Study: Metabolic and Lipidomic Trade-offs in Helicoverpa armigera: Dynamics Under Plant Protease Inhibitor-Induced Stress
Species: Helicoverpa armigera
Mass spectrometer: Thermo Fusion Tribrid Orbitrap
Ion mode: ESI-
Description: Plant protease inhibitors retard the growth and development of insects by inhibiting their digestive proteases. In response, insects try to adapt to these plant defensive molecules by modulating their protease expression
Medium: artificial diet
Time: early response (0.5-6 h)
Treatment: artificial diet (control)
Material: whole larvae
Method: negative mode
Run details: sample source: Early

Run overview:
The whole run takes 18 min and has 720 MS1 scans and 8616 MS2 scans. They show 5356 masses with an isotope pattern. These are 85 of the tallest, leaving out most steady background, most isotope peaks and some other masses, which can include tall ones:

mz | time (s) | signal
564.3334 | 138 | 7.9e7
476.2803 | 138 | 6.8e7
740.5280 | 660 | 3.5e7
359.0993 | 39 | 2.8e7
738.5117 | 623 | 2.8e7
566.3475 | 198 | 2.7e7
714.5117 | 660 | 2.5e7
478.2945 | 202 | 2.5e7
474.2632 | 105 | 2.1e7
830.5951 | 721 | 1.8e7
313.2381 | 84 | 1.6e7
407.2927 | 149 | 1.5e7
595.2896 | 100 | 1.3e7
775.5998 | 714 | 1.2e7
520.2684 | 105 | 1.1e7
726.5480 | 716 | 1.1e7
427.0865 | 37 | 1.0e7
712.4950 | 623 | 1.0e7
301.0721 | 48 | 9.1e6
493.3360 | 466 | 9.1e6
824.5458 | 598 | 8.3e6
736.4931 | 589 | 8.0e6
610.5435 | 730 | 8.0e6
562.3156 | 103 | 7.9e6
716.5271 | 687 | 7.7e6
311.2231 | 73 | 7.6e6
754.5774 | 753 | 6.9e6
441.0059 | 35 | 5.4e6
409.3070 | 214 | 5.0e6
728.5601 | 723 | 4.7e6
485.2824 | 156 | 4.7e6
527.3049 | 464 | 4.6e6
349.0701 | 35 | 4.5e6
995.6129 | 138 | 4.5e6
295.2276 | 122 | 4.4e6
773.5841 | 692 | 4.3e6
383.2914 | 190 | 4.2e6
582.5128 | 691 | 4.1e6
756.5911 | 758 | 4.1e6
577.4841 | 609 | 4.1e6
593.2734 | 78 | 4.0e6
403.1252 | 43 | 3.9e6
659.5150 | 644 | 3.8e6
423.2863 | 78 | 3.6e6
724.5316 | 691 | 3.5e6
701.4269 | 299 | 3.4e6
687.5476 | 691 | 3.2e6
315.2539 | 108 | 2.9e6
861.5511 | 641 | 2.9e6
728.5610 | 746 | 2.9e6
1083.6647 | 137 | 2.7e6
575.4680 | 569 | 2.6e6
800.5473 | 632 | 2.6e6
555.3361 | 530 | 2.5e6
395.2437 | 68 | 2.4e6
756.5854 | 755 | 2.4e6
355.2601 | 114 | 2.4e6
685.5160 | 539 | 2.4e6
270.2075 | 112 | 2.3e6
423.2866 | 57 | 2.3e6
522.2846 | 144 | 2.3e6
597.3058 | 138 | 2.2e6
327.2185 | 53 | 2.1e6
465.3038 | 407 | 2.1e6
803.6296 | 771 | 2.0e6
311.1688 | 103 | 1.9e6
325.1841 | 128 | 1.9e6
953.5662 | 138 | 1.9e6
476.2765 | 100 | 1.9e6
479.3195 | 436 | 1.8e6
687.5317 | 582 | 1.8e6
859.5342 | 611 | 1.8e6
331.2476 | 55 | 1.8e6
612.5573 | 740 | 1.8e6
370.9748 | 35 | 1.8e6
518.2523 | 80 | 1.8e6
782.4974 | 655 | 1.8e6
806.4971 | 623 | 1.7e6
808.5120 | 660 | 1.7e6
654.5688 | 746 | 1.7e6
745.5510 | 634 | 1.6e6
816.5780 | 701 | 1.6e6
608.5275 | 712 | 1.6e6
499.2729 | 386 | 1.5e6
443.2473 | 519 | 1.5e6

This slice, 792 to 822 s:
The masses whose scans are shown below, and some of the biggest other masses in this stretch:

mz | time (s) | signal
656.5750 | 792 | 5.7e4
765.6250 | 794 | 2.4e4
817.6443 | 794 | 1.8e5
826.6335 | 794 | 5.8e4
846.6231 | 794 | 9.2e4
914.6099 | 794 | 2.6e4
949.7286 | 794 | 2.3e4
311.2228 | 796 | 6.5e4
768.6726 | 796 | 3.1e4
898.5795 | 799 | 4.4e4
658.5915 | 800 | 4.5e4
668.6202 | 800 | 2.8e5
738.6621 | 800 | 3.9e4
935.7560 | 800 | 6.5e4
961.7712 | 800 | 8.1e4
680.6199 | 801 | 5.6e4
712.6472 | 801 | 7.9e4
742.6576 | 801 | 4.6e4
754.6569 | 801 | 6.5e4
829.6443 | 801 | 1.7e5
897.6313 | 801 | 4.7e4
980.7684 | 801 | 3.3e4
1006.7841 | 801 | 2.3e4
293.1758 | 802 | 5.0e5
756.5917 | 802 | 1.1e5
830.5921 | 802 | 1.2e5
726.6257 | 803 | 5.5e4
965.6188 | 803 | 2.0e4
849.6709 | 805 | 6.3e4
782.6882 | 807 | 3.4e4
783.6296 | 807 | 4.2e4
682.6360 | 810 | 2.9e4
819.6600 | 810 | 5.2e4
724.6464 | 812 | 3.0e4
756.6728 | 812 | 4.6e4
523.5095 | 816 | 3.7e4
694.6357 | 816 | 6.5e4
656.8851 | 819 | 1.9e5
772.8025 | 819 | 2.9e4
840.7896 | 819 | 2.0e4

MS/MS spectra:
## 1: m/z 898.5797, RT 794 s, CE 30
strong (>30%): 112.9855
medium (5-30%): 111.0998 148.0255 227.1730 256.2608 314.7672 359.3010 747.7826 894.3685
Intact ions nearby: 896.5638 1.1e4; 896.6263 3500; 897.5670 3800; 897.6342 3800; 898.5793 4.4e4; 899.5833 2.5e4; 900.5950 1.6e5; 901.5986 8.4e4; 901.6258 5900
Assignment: Composition C46H86NNaO12P-; not identified further. Another ion of the same compound would help confirm this. Estimated probability 0.90.
Peaks:
  148.0255: C4H6NO5-
  112.9855: C2H2NaO4-

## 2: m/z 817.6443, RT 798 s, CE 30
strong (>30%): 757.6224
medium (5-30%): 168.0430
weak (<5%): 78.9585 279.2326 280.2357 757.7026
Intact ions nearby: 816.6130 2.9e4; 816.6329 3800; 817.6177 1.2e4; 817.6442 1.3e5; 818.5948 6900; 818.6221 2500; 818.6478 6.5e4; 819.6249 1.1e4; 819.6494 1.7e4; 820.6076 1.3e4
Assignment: sphingomyelin; SM 39:1;O2; C44H89N2O6P; [M+HCOO]-.
Peaks:
  757.6224: C43H86N2O6P- (C2H4O2 lost)
  168.0430: C4H11NO4P-
  78.9585: O3P-

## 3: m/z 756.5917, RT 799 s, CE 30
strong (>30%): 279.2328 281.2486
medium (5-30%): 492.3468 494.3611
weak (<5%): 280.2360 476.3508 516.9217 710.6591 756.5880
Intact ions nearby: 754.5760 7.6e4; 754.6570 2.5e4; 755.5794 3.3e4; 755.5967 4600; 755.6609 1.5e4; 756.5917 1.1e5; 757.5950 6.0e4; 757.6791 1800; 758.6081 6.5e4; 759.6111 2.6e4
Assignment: Ion C43H83NO7P-, likely [M-H]- of C43H84NO7P; structure open. Estimated probability 0.99.
Peaks:
  756.5880: C43H83NO7P- (precursor)
  494.3611: C25H53NO6P-
  492.3468: C25H51NO6P-
  476.3508: C25H51NO5P-
  281.2486: C18H33O2-
  279.2328: C18H31O2-

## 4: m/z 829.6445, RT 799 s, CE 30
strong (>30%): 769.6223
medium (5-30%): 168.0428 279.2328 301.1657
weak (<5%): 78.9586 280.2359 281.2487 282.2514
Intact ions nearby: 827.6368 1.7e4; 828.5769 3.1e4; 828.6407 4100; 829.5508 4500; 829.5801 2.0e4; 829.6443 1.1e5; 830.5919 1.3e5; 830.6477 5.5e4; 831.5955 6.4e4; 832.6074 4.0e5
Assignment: Level 3: SM 40:2;O2 | C45H89N2O6P | [M+HCOO]-.
Peaks:
  769.6223: C44H86N2O6P- (C2H4O2 lost)
  281.2487: C18H33O2-
  279.2328: C18H31O2-
  168.0428: C4H11NO4P-

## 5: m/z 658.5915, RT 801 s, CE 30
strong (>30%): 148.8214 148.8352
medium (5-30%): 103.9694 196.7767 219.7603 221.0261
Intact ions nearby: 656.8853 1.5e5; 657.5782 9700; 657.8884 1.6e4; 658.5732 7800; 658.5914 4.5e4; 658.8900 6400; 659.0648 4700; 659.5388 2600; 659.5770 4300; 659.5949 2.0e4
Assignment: Likely inorganic or metal-containing ion. Estimated probability 0.65.

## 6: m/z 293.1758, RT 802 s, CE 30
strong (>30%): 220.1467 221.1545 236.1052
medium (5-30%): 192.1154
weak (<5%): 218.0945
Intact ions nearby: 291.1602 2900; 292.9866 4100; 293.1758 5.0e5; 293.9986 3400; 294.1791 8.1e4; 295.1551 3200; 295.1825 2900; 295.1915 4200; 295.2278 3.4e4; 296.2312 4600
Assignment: Level 4: C17H25O4-.
Peaks:
  236.1052: C13H16O4-•
  221.1545: C14H21O2- (C3H4O2 lost)
  220.1467: C14H20O2-•

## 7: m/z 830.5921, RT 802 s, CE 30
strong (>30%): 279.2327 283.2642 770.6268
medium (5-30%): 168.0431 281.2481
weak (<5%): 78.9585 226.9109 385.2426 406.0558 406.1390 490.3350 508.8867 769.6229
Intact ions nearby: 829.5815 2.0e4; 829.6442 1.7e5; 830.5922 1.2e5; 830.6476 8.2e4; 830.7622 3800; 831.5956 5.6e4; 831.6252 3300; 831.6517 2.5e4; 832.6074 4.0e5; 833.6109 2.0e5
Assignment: Ion C45H85NO10P-, likely [M+HCOO]- of C44H84NO8P; structure open. Estimated probability 0.98.
Peaks:
  283.2642: C18H35O2-
  281.2481: C18H33O2-
  279.2327: C18H31O2-
  168.0431: C4H11NO4P-

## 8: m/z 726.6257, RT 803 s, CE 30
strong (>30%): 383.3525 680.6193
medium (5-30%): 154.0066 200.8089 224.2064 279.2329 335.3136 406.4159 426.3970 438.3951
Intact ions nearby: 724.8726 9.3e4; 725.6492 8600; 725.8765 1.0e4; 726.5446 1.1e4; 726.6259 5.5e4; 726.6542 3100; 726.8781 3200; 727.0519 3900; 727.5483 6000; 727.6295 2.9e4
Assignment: Composition C43H84NO7-; not identified further. Estimated probability 1.00.
Peaks:
  680.6193: C42H82NO5- (CH2O2 lost)
  438.3951: C27H52NO3-
  426.3970: C26H52NO3-
  383.3525: C24H47O3-
  279.2329: C18H31O2-

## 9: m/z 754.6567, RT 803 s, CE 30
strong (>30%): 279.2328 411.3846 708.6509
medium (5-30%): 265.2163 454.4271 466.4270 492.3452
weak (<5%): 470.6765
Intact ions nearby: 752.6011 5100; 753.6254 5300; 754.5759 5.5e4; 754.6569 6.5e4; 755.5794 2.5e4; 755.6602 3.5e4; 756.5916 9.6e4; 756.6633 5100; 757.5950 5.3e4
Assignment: Composition C45H88NO7-; not identified further. Estimated probability 1.00.
Peaks:
  708.6509: C44H86NO5- (CH2O2 lost)
  466.4270: C29H56NO3-
  454.4271: C28H56NO3-
  411.3846: C26H51O3-
  279.2328: C18H31O2-
  265.2163: C17H29O2-

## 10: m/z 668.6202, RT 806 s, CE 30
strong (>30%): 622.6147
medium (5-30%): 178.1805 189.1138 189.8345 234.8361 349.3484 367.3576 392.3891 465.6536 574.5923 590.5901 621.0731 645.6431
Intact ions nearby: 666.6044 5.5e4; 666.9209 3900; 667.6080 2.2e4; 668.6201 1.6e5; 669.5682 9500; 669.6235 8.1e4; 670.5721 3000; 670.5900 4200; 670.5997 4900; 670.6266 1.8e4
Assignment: Composition C41H82NO5-; not identified further. Estimated probability 1.00. Class: Sphingolipids.
Peaks:
  622.6147: C40H80NO3- (CH2O2 lost)
  590.5901: C39H76NO2- (C2H6O3 lost)
  574.5923: C39H76NO- (C2H6O4 lost)
  392.3891: C26H50NO-
  367.3576: C24H47O2-
  349.3484: C24H45O-
  189.1138: C9H17O4-

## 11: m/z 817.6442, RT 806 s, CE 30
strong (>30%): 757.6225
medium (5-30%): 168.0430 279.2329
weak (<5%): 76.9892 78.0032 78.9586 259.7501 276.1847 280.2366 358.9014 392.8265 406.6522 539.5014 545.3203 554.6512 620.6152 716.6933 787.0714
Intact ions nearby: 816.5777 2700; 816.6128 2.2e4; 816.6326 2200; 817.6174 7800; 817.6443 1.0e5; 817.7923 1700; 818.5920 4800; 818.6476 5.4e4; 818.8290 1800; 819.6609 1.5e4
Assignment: sphingomyelin; SM 39:1;O2; C44H89N2O6P; [M+HCOO]-.
Peaks:
  757.6225: C43H86N2O6P- (C2H4O2 lost)
  279.2329: C18H31O2-
  168.0430: C4H11NO4P-
  78.9586: O3P-

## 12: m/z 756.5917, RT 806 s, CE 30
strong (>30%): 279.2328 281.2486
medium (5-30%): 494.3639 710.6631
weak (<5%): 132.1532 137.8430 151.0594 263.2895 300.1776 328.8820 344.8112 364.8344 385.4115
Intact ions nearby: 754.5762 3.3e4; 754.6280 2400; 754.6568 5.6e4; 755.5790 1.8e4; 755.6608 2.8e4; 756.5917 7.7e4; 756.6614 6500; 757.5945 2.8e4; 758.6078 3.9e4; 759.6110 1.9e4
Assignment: Ion C43H83NO7P-, likely [M-H]- of C43H84NO7P; structure open. Estimated probability 0.96.
Peaks:
  494.3639: C25H53NO6P-
  281.2486: C18H33O2-
  279.2328: C18H31O2-

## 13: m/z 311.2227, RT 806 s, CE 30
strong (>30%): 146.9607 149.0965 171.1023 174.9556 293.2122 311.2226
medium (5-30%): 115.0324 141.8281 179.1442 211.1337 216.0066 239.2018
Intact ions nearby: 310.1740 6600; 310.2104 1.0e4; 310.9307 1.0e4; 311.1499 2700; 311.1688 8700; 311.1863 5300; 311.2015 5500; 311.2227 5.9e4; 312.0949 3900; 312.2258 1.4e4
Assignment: Composition C18H31O4-; not identified further. Estimated probability 1.00.
Peaks:
  311.2226: C18H31O4- (precursor)
  293.2122: C18H29O3- (H2O lost)
  239.2018: C15H27O2- (C3H4O2 lost)
  211.1337: C12H19O3-
  179.1442: C12H19O-
  171.1023: C9H15O3-
  149.0965: C10H13O-

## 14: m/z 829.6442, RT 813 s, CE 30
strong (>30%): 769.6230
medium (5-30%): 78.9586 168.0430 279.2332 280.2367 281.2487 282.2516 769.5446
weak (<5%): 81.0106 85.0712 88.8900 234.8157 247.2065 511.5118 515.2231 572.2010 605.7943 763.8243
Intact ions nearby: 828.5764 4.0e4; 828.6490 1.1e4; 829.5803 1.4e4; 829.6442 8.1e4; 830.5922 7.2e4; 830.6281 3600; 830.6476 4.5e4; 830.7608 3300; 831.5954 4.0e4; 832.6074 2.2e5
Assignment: sphingomyelin; SM 40:2;O2; C45H89N2O6P; [M+HCOO]-.
Peaks:
  769.6230: C44H86N2O6P- (C2H4O2 lost)
  281.2487: C18H33O2-
  279.2332: C18H31O2-
  168.0430: C4H11NO4P-
  78.9586: O3P-

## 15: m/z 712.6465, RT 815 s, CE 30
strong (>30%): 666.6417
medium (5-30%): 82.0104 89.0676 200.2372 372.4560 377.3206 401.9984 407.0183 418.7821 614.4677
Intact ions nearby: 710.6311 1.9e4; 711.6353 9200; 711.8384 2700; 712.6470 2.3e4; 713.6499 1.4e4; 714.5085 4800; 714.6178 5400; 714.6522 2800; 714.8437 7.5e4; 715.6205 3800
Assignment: Composition C43H86NO6-; not identified further. Estimated probability 0.90.
Peaks:
  666.6417: C42H84NO4- (CH2O2 lost)
  377.3206: C28H41-
  200.2372: C13H30N-

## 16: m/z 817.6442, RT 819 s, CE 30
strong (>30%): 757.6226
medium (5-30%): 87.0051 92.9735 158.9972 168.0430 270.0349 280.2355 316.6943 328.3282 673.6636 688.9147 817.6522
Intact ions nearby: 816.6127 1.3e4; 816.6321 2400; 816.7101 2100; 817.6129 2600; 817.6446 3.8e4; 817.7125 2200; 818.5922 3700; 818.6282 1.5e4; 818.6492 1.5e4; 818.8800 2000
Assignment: Lipid: SM 39:1;O2 (C44H89N2O6P, [M+HCOO]-).
Peaks:
  817.6522: C45H90N2O8P- (precursor)
  757.6226: C43H86N2O6P- (C2H4O2 lost)
  168.0430: C4H11NO4P-
  158.9972: C4H4N2O3P-

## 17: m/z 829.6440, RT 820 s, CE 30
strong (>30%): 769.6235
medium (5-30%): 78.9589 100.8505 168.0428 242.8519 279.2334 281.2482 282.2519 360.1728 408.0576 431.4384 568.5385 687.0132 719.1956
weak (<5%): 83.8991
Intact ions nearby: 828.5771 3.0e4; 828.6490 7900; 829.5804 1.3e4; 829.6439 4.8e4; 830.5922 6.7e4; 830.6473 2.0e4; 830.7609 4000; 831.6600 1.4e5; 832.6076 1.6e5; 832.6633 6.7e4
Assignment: Lipid: SM 40:2;O2 (C45H89N2O6P, [M+HCOO]-).
Peaks:
  769.6235: C44H86N2O6P- (C2H4O2 lost)
  360.1728: C20H27NO3P-
  281.2482: C18H33O2-
  279.2334: C18H31O2-
  168.0428: C4H11NO4P-
  78.9589: O3P-

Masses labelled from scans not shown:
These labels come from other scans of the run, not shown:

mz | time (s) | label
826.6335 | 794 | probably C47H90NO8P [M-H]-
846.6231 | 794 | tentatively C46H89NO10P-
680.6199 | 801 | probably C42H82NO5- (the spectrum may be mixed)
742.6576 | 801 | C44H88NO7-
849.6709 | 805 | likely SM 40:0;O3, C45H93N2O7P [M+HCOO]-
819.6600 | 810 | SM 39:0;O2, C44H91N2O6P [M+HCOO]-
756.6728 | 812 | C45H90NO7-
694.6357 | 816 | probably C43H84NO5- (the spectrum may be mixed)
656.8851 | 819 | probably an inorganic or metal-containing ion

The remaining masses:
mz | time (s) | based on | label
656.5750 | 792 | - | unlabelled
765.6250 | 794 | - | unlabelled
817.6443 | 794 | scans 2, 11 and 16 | SM 39:1;O2, C44H89N2O6P [M+HCOO]-
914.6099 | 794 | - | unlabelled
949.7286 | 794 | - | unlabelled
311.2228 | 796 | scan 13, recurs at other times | C18H31O4- (perhaps background, or a peak's tail)
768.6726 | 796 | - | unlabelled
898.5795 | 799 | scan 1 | probably C46H86NNaO12P-
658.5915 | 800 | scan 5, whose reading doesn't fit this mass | unlabelled
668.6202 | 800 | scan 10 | C41H82NO5-
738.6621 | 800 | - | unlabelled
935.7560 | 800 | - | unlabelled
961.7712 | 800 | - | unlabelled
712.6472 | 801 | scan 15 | C43H86NO6-
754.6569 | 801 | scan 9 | C45H88NO7-
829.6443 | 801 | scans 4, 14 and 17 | SM 40:2;O2, C45H89N2O6P [M+HCOO]-
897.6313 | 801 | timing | probably [M+HCOO+HCOONa]- of the molecule that gives 829.6443 (SM 40:2;O2)
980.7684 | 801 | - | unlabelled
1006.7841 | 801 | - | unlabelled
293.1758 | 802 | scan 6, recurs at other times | C17H25O4- (perhaps background, or a peak's tail)
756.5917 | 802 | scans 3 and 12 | probably C43H84NO7P [M-H]-
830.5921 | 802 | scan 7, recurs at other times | probably C44H84NO8P [M+HCOO]- (perhaps background, or a peak's tail)
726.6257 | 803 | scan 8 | C43H84NO7-
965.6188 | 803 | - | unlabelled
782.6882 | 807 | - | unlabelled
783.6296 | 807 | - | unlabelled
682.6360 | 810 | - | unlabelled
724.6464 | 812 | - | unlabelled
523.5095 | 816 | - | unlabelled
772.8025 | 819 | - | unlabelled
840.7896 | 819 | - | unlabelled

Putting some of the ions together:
- At 801 s, 2 masses probably come from one molecule, SM 40:2;O2 (C45H89N2O6P): 829.6443 [M+HCOO]- and 897.6313 [M+HCOO+HCOONa]-.